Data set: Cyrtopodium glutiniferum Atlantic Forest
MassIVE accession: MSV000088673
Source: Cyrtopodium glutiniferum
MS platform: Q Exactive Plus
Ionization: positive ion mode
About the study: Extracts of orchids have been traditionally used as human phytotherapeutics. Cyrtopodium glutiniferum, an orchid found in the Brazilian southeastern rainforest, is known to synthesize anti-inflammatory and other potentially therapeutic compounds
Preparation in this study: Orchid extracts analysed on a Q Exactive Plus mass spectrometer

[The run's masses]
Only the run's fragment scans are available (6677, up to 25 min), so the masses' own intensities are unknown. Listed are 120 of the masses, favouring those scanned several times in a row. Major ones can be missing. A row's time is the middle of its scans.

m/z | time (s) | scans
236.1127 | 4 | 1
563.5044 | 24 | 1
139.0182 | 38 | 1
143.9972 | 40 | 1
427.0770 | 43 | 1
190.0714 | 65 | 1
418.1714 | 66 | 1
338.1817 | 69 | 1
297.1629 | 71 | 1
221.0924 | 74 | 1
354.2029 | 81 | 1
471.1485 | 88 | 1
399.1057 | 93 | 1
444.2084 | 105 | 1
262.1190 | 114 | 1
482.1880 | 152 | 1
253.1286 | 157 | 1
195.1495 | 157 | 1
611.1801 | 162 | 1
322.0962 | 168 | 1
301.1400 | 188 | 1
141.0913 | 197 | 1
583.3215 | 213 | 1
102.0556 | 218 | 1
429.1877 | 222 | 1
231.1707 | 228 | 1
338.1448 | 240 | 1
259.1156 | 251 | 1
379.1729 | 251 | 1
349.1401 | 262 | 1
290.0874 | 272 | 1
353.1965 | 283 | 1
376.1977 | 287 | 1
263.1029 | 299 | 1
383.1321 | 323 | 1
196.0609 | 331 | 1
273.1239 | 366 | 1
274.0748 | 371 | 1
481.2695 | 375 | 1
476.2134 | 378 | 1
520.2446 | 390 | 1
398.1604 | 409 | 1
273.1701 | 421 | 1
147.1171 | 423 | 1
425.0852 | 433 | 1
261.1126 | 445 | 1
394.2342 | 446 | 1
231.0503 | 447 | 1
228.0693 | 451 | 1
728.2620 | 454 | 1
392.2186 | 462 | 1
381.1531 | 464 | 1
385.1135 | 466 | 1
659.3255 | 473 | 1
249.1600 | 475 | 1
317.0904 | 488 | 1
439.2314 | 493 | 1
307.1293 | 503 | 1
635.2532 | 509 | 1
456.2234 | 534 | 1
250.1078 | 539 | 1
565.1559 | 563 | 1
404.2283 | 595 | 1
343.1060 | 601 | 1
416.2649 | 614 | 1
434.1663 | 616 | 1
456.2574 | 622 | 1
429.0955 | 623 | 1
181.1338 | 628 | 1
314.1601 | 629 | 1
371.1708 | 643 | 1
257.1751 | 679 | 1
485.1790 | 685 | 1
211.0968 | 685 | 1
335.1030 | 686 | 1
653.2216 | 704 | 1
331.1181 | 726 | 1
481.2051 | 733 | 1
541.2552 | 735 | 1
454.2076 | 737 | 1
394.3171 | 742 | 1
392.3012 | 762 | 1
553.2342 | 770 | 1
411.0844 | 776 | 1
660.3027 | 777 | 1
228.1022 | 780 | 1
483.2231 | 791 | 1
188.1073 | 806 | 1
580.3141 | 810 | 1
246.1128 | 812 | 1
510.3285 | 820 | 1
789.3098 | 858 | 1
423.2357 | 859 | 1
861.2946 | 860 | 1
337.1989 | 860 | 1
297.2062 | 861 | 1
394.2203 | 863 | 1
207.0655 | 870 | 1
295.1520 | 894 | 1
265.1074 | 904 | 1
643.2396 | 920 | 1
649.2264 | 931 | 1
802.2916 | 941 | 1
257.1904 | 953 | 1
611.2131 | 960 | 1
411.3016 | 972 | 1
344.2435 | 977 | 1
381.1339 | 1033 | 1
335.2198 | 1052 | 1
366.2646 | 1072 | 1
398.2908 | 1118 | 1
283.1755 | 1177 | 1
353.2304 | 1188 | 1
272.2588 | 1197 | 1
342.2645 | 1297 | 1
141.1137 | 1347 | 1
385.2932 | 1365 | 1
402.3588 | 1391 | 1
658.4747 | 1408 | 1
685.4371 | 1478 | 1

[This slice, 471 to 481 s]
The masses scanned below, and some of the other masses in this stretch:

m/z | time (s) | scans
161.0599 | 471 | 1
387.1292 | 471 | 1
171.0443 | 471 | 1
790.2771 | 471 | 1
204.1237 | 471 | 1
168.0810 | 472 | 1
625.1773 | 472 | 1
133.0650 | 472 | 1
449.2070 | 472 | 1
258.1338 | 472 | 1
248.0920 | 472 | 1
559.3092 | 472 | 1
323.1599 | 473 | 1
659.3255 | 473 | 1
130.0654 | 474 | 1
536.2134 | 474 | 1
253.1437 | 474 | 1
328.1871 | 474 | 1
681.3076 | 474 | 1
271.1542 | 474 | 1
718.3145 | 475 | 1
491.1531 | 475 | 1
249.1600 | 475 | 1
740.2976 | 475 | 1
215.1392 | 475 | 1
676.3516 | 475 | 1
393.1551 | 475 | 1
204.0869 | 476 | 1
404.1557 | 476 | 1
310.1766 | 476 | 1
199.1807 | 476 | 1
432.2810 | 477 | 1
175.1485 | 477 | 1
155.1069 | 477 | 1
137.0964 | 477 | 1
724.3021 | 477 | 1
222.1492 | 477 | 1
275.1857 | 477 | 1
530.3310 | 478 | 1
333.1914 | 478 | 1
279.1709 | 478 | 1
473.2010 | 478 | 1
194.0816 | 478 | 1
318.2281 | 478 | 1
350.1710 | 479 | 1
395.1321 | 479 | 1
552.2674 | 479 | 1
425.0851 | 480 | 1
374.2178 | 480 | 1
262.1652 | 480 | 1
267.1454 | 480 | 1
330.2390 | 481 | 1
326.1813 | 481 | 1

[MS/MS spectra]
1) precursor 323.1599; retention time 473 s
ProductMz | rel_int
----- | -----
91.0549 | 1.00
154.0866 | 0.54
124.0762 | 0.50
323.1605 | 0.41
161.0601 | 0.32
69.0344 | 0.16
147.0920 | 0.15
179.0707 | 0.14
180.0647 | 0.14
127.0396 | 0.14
Best ion formula, uncertain: C16H23N2O5+. This scan alone may not settle the call. Estimated probability 0.72.
Peak formulas, by exact mass:
  323.1605 C16H23N2O5+ (precursor)
  179.0707 C10H11O3+ (loss of C6H12N2O2)
  161.0601 C10H9O2+ (loss of C6H14N2O3)
  154.0866 C8H12NO2+ (loss of C8H11NO3)
  147.0920 C9H11N2+ (loss of C7H12O5)
  127.0396 C6H7O3+ (loss of C10H16N2O2)
  124.0762 C7H10NO+ (loss of C9H13NO4)
  91.0549 C7H7+
  69.0344 C4H5O+

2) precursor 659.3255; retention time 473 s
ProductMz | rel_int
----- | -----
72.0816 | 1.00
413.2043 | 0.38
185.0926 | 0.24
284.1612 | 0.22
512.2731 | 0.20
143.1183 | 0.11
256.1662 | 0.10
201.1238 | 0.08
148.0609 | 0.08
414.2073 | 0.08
Likely formula C28H46N6O12 ([M+H]+, ion C28H47N6O12+). Estimated probability 0.99. Likely class: Carboxylic acids and derivatives.
Peak formulas, by exact mass:
  284.1612 C13H22N3O4+
  256.1662 C12H22N3O3+
  201.1238 C9H17N2O3+
  185.0926 C8H13N2O3+
  148.0609 C5H10NO4+
  143.1183 C7H15N2O+
  72.0816 C4H10N+
Candidates for C28H46N6O12 [M+H]+, with the chance of each:
  CC(=O)NC(C)C(=O)NC(C)C(=O)NC(C(=O)NC(CCC(=O)O)C(=O)NC(C(=O)NC(CCC(=O)O)C(=O)O)C(C)C)C(C)C (in silico) 0.12
  not listed 0.88

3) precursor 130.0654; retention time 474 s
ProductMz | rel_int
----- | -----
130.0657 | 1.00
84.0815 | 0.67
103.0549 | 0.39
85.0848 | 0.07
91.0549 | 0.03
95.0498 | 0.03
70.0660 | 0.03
Best ion formula, uncertain: C9H8N+. The call may need more than this one scan.

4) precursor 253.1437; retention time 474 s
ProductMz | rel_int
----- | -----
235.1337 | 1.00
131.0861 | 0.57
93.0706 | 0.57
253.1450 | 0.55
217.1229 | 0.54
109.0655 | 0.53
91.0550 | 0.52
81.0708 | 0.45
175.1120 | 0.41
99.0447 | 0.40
Composition C14H21O4+; not identified further. Estimated probability 1.00.
Peak formulas, by exact mass:
  253.1450 C14H21O4+ (precursor)
  235.1337 C14H19O3+ (loss of H2O)
  217.1229 C14H17O2+ (loss of 2 H2O)
  175.1120 C12H15O+ (loss of C2H6O3)
  131.0861 C10H11+ (loss of C4H10O4)
  109.0655 C7H9O+ (loss of C7H12O3)
  99.0447 C5H7O2+ (loss of C9H14O2)
  93.0706 C7H9+ (loss of C7H12O4)
  91.0550 C7H7+ (loss of C7H14O4)
  81.0708 C6H9+ (loss of C8H12O4)

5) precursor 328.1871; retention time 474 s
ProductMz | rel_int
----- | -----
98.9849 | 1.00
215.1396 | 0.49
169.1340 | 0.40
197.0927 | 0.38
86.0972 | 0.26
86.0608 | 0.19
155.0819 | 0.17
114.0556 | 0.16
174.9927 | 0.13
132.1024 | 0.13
By mass alone: 169.1340 C9H17N2O+, 155.0819 C7H11N2O2+, 132.1024 C6H14NO2+, 114.0556 C5H8NO2+, 86.0972 C5H12N+, 86.0608 C4H8NO+. Commonly read as 86.0972 (leucine or isoleucine immonium), though other structures fit.

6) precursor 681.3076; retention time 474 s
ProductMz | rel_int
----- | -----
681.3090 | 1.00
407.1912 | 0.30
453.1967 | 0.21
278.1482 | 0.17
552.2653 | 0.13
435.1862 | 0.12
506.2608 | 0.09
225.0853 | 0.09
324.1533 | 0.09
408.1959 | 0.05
Comes out with scan 2, and together they fit one molecule, C28H46N6O12, as [M+H]+ there and [M+Na]+ here. So this ion is probably C28H46N6NaO12+.
Peak formulas, by exact mass:
  681.3090 C28H46N6NaO12+ (precursor)
  552.2653 C23H39N5NaO9+ (loss of C5H7NO3)
  324.1533 C10H22N5O7+
  225.0853 C8H14N2NaO4+

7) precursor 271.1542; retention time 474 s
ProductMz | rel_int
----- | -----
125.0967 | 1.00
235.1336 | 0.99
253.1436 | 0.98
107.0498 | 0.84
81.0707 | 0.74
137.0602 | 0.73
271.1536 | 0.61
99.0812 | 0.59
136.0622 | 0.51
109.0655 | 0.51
Precursor loses H2O to 253.1436, 2 H2O to 235.1336, C6H10O4 to 125.0967. By mass alone: 125.0967 C8H13O+, 109.0655 C7H9O+, 107.0498 C7H7O+, 99.0812 C6H11O+, 81.0707 C6H9+.

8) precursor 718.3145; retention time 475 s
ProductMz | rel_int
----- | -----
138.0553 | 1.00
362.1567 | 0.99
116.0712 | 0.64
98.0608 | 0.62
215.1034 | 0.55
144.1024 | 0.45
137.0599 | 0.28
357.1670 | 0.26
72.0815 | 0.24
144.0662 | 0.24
By mass alone: 144.1024 C7H14NO2+, 144.0662 C6H10NO3+, 138.0553 C7H8NO2+, 116.0712 C5H10NO2+, 98.0608 C5H8NO+, 72.0815 C4H10N+.

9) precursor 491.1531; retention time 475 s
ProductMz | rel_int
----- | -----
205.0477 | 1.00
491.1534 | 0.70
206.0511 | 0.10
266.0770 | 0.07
Likely formula C22H28O11 ([M+Na]+, ion C22H28NaO11+). Estimated probability 0.95.
Peak formulas, by exact mass:
  491.1534 C22H28NaO11+ (precursor)
  205.0477 C9H10NaO4+
Candidates for C22H28O11 [M+Na]+, with the chance of each:
  COc1cc(C(=O)C(CO)Oc2c(OC)cc(C(O)C(O)CO)cc2OC)cc(OC)c1O (in silico) 0.19
  not listed 0.81

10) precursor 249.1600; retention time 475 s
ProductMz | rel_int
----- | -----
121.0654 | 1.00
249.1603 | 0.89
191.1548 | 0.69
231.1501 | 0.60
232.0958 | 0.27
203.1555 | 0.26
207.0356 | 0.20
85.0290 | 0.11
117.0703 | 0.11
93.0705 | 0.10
Composition C14H21N2O2+; not identified further. Estimated probability 0.94.
Peak formulas, by exact mass:
  249.1603 C14H21N2O2+ (precursor)
  231.1501 C14H19N2O+ (loss of H2O)
  203.1555 C13H19N2+ (loss of CH2O2)
  191.1548 C12H19N2+ (loss of C2H2O2)
  121.0654 C8H9O+ (loss of C6H12N2O)
  117.0703 C9H9+ (loss of C5H12N2O2)
  93.0705 C7H9+ (loss of C7H12N2O2)
  85.0290 C4H5O2+ (loss of C10H16N2)

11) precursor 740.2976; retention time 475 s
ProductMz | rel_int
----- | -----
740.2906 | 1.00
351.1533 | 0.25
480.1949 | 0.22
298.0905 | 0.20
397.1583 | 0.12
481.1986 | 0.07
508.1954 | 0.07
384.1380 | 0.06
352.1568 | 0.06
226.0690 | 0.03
No confident match or formula.

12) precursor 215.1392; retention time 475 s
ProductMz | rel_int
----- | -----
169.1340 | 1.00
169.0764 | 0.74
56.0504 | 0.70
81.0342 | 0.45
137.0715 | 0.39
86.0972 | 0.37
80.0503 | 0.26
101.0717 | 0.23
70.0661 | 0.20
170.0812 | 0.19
Likely formula C10H18N2O3 ([M+H]+, ion C10H19N2O3+). Estimated probability 0.96.
Peak formulas, by exact mass:
  169.1340 C9H17N2O+ (loss of CH2O2)
  137.0715 C7H9N2O+
  101.0717 C4H9N2O+ (loss of C6H10O2)
  86.0972 C5H12N+ (loss of C5H7NO3)
  81.0342 C5H5O+ (loss of C5H14N2O2)
  80.0503 C5H6N+ (loss of C5H13NO3)
  70.0661 C4H8N+ (loss of C6H11NO3)
  56.0504 C3H6N+ (loss of C7H13NO3)

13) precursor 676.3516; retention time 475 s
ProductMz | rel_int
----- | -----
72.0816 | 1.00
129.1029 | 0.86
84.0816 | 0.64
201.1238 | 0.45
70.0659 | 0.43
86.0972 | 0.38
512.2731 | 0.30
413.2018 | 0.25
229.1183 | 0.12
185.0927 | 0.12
Comes out with scan 2, and together they fit one molecule, C28H46N6O12, as [M+H]+ there and [M+NH4]+ here. So this ion is probably C28H50N7O12+.
Peak formulas, by exact mass:
  413.2018 C13H29N6O9+
  229.1183 C8H15N5O3+•
  201.1238 C9H17N2O3+
  185.0927 C8H13N2O3+
  129.1029 C6H13N2O+
  86.0972 C5H12N+
  84.0816 C5H10N+
  72.0816 C4H10N+
  70.0659 C4H8N+

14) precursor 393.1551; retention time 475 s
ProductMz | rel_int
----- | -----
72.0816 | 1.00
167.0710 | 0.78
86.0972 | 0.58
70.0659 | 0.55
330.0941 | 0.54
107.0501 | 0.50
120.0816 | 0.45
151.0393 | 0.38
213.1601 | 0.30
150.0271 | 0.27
By mass alone: 151.0393 C8H7O3+, 120.0816 C8H10N+, 107.0501 C7H7O+, 86.0972 C5H12N+, 72.0816 C4H10N+, 70.0659 C4H8N+. Commonly read as 120.0816 (phenylalanine immonium), 86.0972 (leucine or isoleucine immonium), 70.0659 (proline immonium), though other structures fit.

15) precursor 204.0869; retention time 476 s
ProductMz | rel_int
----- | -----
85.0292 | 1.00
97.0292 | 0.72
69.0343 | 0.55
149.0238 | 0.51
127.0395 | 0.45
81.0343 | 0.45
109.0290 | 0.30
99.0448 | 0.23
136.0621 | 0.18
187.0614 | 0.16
Composition C8H14NO5+; not identified further. Estimated probability 0.99.
Peak formulas, by exact mass:
  187.0614 C8H11O5+ (loss of NH3)
  136.0621 C4H10NO4+ (loss of C4H4O)
  127.0395 C6H7O3+ (loss of C2H7NO2)
  109.0290 C6H5O2+
  99.0448 C5H7O2+ (loss of C3H7NO3)
  97.0292 C5H5O2+ (loss of C3H9NO3)
  85.0292 C4H5O2+ (loss of C4H9NO3)
  81.0343 C5H5O+ (loss of C3H9NO4)
  69.0343 C4H5O+ (loss of C4H9NO4)

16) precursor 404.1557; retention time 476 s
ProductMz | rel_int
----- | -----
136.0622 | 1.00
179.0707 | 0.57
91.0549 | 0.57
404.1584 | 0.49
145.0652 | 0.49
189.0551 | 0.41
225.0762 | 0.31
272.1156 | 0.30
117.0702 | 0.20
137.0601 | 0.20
Best ion formula, uncertain: C17H26NO10+. Estimated probability 0.51.
Peak formulas, by exact mass:
  404.1584 C17H26NO10+ (precursor)
  225.0762 C11H13O5+ (loss of C6H13NO5)
  189.0551 C11H9O3+
  179.0707 C10H11O3+
  145.0652 C10H9O+
  137.0601 C8H9O2+
  117.0702 C9H9+
  91.0549 C7H7+

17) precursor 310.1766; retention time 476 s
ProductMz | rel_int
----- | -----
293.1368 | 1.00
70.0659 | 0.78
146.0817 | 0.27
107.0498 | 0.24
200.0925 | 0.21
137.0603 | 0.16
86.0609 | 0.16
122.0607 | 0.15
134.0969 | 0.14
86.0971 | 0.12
By mass alone: 146.0817 C6H12NO3+, 134.0969 C9H12N+, 122.0607 C7H8NO+, 107.0498 C7H7O+, 86.0971 C5H12N+, 86.0609 C4H8NO+, 70.0659 C4H8N+. Commonly read as 70.0659 (proline immonium), though other structures fit.

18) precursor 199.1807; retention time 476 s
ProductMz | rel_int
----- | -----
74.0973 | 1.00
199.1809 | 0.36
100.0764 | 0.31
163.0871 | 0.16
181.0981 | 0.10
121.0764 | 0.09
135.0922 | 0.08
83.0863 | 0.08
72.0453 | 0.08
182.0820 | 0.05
Likely formula C11H22N2O ([M+H]+, ion C11H23N2O+). Estimated probability 0.96.
Peak formulas, by exact mass:
  199.1809 C11H23N2O+ (precursor)
  100.0764 C5H10NO+ (loss of C6H13N)
  83.0863 C6H11+ (loss of C5H12N2O)
  74.0973 C4H12N+ (loss of C7H11NO)
  72.0453 C3H6NO+ (loss of C8H17N)
Candidates for C11H22N2O [M+H]+, with the chance of each:
  3-cyclohexyl-1,1-diethylurea, CCN(CC)C(=O)NC1CCCCC1 0.16
  3-(cyclopentylmethyl)-1,1-diethylurea, CCN(CC)C(=O)NCC1CCCC1 0.05
  not listed 0.79

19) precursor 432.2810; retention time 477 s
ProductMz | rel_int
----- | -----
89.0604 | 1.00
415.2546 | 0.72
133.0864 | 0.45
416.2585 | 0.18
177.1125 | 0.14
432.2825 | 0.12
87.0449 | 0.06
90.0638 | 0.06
Likely Nonaethylene glycol, OCCOCCOCCOCCOCCOCCOCCOCCOCCO (C18H38O10, [M+NH4]+). Estimated probability 0.86.
Peak formulas, by exact mass:
  432.2825 C18H42NO10+ (precursor)
  177.1125 C8H17O4+ from *CCOCCOCCOCCO
  133.0864 C6H13O3+ from *CCOCCOCCO
  89.0604 C4H9O2+ from *CCOCCO
  87.0449 C4H7O2+
Candidates for C18H38O10 [M+NH4]+, with the chance of each:
  Nonaethylene glycol, OCCOCCOCCOCCOCCOCCOCCOCCOCCO 0.86
  not listed 0.14

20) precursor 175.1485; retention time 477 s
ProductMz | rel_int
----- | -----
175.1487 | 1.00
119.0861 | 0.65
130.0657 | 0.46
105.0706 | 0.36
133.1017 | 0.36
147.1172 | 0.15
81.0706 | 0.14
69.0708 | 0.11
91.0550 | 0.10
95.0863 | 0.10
Composition C13H19+; not identified further. Estimated probability 1.00.
Peak formulas, by exact mass:
  175.1487 C13H19+ (precursor)
  147.1172 C11H15+ (loss of C2H4)
  133.1017 C10H13+ (loss of C3H6)
  119.0861 C9H11+ (loss of C4H8)
  105.0706 C8H9+ (loss of C5H10)
  95.0863 C7H11+ (loss of C6H8)
  91.0550 C7H7+ (loss of C6H12)
  81.0706 C6H9+ (loss of C7H10)
  69.0708 C5H9+ (loss of C8H10)
Candidates for C13H20O [M+H-H2O]+, with the chance of each:
  2,5,5-trimethyl-1,3,6,7-tetrahydronaphthalen-2-ol, CC1(O)CC=C2C(=CCCC2(C)C)C1 0.12
  CC1=CC2=CC(O)CC(C)(C)C2CC1 (in silico) 0.03
  not listed 0.85

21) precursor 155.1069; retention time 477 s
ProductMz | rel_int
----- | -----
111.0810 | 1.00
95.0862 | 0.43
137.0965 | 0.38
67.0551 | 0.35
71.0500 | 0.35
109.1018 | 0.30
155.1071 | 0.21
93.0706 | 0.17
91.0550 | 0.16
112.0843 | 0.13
Likely formula C9H14O2 ([M+H]+, ion C9H15O2+). Estimated probability 0.81.
Peak formulas, by exact mass:
  155.1071 C9H15O2+ (precursor)
  137.0965 C9H13O+ (loss of H2O)
  111.0810 C7H11O+ (loss of C2H4O)
  109.1018 C8H13+ (loss of CH2O2)
  95.0862 C7H11+ (loss of C2H4O2)
  93.0706 C7H9+ (loss of C2H6O2)
  91.0550 C7H7+
  71.0500 C4H7O+ (loss of C5H8O)
  67.0551 C5H7+ (loss of C4H8O2)

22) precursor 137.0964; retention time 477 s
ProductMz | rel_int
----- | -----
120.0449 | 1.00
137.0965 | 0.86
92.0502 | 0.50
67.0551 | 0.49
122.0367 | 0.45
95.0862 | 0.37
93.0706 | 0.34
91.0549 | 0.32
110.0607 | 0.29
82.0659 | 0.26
Comes out with scan 21, and together they fit one molecule, C9H14O2, as [M+H]+ there and [M+H-H2O]+ here. That would make the ion C9H13O+.

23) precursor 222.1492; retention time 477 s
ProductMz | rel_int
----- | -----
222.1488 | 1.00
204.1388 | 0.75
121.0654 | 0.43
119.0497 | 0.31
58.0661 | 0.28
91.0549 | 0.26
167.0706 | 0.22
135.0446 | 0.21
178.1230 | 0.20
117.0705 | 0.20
Composition C13H20NO2+; not identified further. Estimated probability 0.99.
Peak formulas, by exact mass:
  222.1488 C13H20NO2+ (precursor)
  204.1388 C13H18NO+ (loss of H2O)
  178.1230 C11H16NO+ (loss of C2H4O)
  135.0446 C8H7O2+ (loss of C5H13N)
  121.0654 C8H9O+ (loss of C5H11NO)
  119.0497 C8H7O+ (loss of C5H13NO)
  117.0705 C9H9+ (loss of C4H11NO2)
  91.0549 C7H7+ (loss of C6H13NO2)
  58.0661 C3H8N+ (loss of C10H12O2)

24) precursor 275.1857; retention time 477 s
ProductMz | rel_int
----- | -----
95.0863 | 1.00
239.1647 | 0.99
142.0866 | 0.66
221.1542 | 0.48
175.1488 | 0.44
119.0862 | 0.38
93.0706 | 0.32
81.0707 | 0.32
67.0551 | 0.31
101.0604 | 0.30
Likely formula C14H26O5 ([M+H]+, ion C14H27O5+). Estimated probability 0.97.
Peak formulas, by exact mass:
  239.1647 C14H23O3+ (loss of 2 H2O)
  221.1542 C14H21O2+ (loss of 3 H2O)
  175.1488 C13H19+
  119.0862 C9H11+
  101.0604 C5H9O2+ (loss of C9H18O3)
  95.0863 C7H11+ (loss of C7H16O5)
  93.0706 C7H9+
  81.0707 C6H9+ (loss of C8H18O5)
  67.0551 C5H7+

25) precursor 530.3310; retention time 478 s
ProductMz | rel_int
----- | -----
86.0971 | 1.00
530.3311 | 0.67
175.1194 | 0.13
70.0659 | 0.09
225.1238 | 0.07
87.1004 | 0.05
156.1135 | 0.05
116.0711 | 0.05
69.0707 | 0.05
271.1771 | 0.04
Composition C23H44N7O7+; not identified further. Estimated probability 0.97.
Peak formulas, by exact mass:
  530.3311 C23H44N7O7+ (precursor)
  271.1771 C12H23N4O3+
  225.1238 C11H17N2O3+
  175.1194 C6H15N4O2+
  156.1135 C7H14N3O+
  116.0711 C5H10NO2+
  86.0971 C5H12N+
  70.0659 C4H8N+
  69.0707 C5H9+

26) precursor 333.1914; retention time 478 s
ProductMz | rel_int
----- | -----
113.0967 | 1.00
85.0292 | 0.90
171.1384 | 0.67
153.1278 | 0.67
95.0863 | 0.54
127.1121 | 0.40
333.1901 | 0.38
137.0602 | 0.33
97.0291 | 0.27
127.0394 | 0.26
Composition C16H29O7+; not identified further. Estimated probability 1.00.
Peak formulas, by exact mass:
  333.1901 C16H29O7+ (precursor)
  171.1384 C10H19O2+ (loss of C6H10O5)
  153.1278 C10H17O+ (loss of C6H12O6)
  137.0602 C8H9O2+
  127.1121 C8H15O+
  127.0394 C6H7O3+
  113.0967 C7H13O+
  97.0291 C5H5O2+
  95.0863 C7H11+
  85.0292 C4H5O2+

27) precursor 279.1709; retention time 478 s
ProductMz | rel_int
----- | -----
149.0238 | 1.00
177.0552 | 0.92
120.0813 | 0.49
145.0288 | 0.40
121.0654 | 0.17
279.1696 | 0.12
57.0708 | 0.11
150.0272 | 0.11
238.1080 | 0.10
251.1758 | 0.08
Likely formula C15H22N2O3 ([M+H]+, ion C15H23N2O3+). This scan alone may not settle the call. Estimated probability 0.78.
Peak formulas, by exact mass:
  279.1696 C15H23N2O3+ (precursor)
  251.1758 C14H23N2O2+ (loss of CO)
  177.0552 C10H9O3+ (loss of C5H14N2)
  149.0238 C8H5O3+ (loss of C7H18N2)
  145.0288 C9H5O2+
  121.0654 C8H9O+ (loss of C7H14N2O2)
  120.0813 C8H10N+ (loss of C7H13NO3)
  57.0708 C4H9+
Candidates for C15H22N2O3 [M+H]+, with the chance of each:
  H-Leu-Phe-OH, CC(C)CC(N)C(=O)NC(Cc1ccccc1)C(=O)O 0.13
  not listed 0.87

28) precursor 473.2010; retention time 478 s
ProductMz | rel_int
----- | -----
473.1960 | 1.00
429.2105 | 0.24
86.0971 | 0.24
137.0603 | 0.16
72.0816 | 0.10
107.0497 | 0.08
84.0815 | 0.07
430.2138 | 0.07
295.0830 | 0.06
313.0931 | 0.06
By mass alone: 107.0497 C7H7O+, 86.0971 C5H12N+, 84.0815 C5H10N+, 72.0816 C4H10N+. Commonly read as 86.0971 (leucine or isoleucine immonium), 84.0815 (lysine or pipecolate immonium), though other structures fit.

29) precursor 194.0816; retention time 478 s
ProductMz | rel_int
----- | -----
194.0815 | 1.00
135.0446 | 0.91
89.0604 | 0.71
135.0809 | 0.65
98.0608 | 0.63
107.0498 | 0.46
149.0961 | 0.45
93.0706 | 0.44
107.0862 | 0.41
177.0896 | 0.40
Composition C10H12NO3+; not identified further. Estimated probability 0.97.
Peak formulas, by exact mass:
  194.0815 C10H12NO3+ (precursor)
  135.0809 C9H11O+ (loss of CHNO2)
  135.0446 C8H7O2+ (loss of C2H5NO)
  107.0862 C8H11+ (loss of C2HNO3)
  107.0498 C7H7O+ (loss of C3H5NO2)
  98.0608 C5H8NO+ (loss of C5H4O2)
  93.0706 C7H9+ (loss of C3H3NO3)
  89.0604 C4H9O2+ (loss of C6H3NO)

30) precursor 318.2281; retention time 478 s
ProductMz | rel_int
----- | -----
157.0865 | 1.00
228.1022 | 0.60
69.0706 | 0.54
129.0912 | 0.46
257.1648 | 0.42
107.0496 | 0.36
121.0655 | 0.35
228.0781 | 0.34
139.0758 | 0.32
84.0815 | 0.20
Best ion formula, uncertain: C16H32NO5+. Estimated probability 0.69.
Peak formulas, by exact mass:
  157.0865 C8H13O3+ (loss of C8H19NO2)
  139.0758 C8H11O2+
  129.0912 C7H13O2+ (loss of C9H19NO3)
  121.0655 C8H9O+
  107.0496 C7H7O+
  84.0815 C5H10N+
  69.0706 C5H9+

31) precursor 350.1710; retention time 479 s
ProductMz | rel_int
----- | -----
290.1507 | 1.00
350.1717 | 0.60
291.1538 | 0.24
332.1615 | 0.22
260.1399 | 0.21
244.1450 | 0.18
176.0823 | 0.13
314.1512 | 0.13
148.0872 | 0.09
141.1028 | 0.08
Likely formula C17H23N3O5 ([M+H]+, ion C17H24N3O5+). Estimated probability 0.94.
Peak formulas, by exact mass:
  350.1717 C17H24N3O5+ (precursor)
  332.1615 C17H22N3O4+ (loss of H2O)
  314.1512 C17H20N3O3+ (loss of 2 H2O)
  290.1507 C15H20N3O3+ (loss of C2H4O2)
  260.1399 C14H18N3O2+ (loss of C3H6O3)
  244.1450 C14H18N3O+ (loss of C3H6O4)
  176.0823 C9H10N3O+ (loss of C8H14O4)
  148.0872 C8H10N3+
  141.1028 C7H13N2O+

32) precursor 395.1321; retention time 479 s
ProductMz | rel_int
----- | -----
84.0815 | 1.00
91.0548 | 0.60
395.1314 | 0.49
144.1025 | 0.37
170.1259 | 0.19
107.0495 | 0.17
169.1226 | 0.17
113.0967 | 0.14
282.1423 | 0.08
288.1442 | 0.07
By mass alone: 144.1025 C7H14NO2+, 113.0967 C7H13O+, 107.0495 C7H7O+, 91.0548 C7H7+, 84.0815 C5H10N+. Commonly read as 91.0548 (benzyl or tropylium), 84.0815 (lysine or pipecolate immonium), though other structures fit.

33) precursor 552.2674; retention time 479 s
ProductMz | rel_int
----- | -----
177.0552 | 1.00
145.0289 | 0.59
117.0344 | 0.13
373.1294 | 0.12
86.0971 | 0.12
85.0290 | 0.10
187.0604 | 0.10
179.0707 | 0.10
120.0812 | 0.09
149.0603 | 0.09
Likely formula C25H37N5O9 ([M+H]+, ion C25H38N5O9+). This scan alone may not settle the call. Estimated probability 0.79.
Peak formulas, by exact mass:
  373.1294 C20H21O7+ (loss of C5H17N5O2)
  187.0604 C8H11O5+
  179.0707 C10H11O3+
  177.0552 C10H9O3+
  149.0603 C9H9O2+
  145.0289 C9H5O2+
  120.0812 C8H10N+
  117.0344 C8H5O+
  86.0971 C5H12N+
  85.0290 C4H5O2+
Candidates for C25H37N5O9 [M+H]+, with the chance of each:
  CC(C)C(NC(=O)CNC(=O)C(Cc1ccccc1)NC(=O)C(N)CCC(=O)O)C(=O)NC(C(=O)O)C(C)O (in silico) 0.11
  not listed 0.89

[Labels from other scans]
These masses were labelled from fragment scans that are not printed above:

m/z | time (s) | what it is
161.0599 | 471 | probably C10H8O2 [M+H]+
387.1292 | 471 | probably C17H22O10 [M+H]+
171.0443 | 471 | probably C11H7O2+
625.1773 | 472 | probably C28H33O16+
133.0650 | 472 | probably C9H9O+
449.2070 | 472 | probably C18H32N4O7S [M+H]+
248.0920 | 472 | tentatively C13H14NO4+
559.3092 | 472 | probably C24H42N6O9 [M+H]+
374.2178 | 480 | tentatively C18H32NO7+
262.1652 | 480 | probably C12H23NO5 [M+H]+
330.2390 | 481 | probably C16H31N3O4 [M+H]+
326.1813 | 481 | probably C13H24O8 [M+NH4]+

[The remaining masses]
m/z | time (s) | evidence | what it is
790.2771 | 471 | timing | probably [2M+NH4]+ of the molecule that gives 387.1292 (C17H22O10)
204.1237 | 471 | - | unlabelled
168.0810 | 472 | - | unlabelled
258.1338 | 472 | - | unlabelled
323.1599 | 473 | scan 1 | tentatively C16H23N2O5+
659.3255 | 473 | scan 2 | probably C28H46N6O12 [M+H]+
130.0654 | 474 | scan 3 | tentatively C9H8N+
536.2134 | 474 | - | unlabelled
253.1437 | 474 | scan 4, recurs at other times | C14H21O4+ (perhaps background, or a peak's tail)
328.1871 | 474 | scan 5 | unlabelled
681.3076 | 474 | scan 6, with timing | probably [M+Na]+ of the molecule that gives 659.3255 (C28H46N6O12)
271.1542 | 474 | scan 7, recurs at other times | unlabelled (perhaps background, or a peak's tail)
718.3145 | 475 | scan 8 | unlabelled
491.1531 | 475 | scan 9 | probably C22H28O11 [M+Na]+
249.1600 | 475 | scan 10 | C14H21N2O2+
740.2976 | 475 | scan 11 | unlabelled
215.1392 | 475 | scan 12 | probably C10H18N2O3 [M+H]+
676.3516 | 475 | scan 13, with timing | probably [M+NH4]+ of the molecule that gives 659.3255 (C28H46N6O12)
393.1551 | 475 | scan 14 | unlabelled
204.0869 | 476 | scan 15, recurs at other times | C8H14NO5+ (perhaps background, or a peak's tail)
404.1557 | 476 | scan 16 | tentatively C17H26NO10+
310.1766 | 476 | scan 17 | unlabelled
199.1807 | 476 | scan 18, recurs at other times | probably C11H22N2O [M+H]+ (perhaps background, or a peak's tail)
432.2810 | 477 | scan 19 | likely Nonaethylene glycol, C18H38O10 [M+NH4]+, usually a lab contaminant
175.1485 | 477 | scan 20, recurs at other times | C13H19+ (perhaps background, or a peak's tail)
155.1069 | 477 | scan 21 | probably C9H14O2 [M+H]+
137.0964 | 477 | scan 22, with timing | probably [M+H-H2O]+ of the molecule that gives 155.1069 (C9H14O2)
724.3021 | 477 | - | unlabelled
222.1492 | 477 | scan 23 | C13H20NO2+
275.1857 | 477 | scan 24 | probably C14H26O5 [M+H]+
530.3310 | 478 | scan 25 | C23H44N7O7+
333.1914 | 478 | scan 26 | C16H29O7+
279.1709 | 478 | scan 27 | probably C15H22N2O3 [M+H]+
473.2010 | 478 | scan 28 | unlabelled
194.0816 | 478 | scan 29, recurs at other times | C10H12NO3+ (perhaps background, or a peak's tail)
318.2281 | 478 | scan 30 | tentatively C16H32NO5+
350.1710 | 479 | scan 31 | probably C17H23N3O5 [M+H]+
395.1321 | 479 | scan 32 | unlabelled
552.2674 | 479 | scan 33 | probably C25H37N5O9 [M+H]+
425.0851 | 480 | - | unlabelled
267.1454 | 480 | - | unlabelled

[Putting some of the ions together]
- At 471 s, 2 masses probably come from one molecule, C17H22O10: 387.1292 [M+H]+ and 790.2771 [2M+NH4]+.
- At 473 s, 3 masses probably come from one molecule, C28H46N6O12: 659.3255 [M+H]+, 681.3076 [M+Na]+ and 676.3516 [M+NH4]+.
- At 477 s, 2 masses probably come from one molecule, C9H14O2: 155.1069 [M+H]+ and 137.0964 [M+H-H2O]+.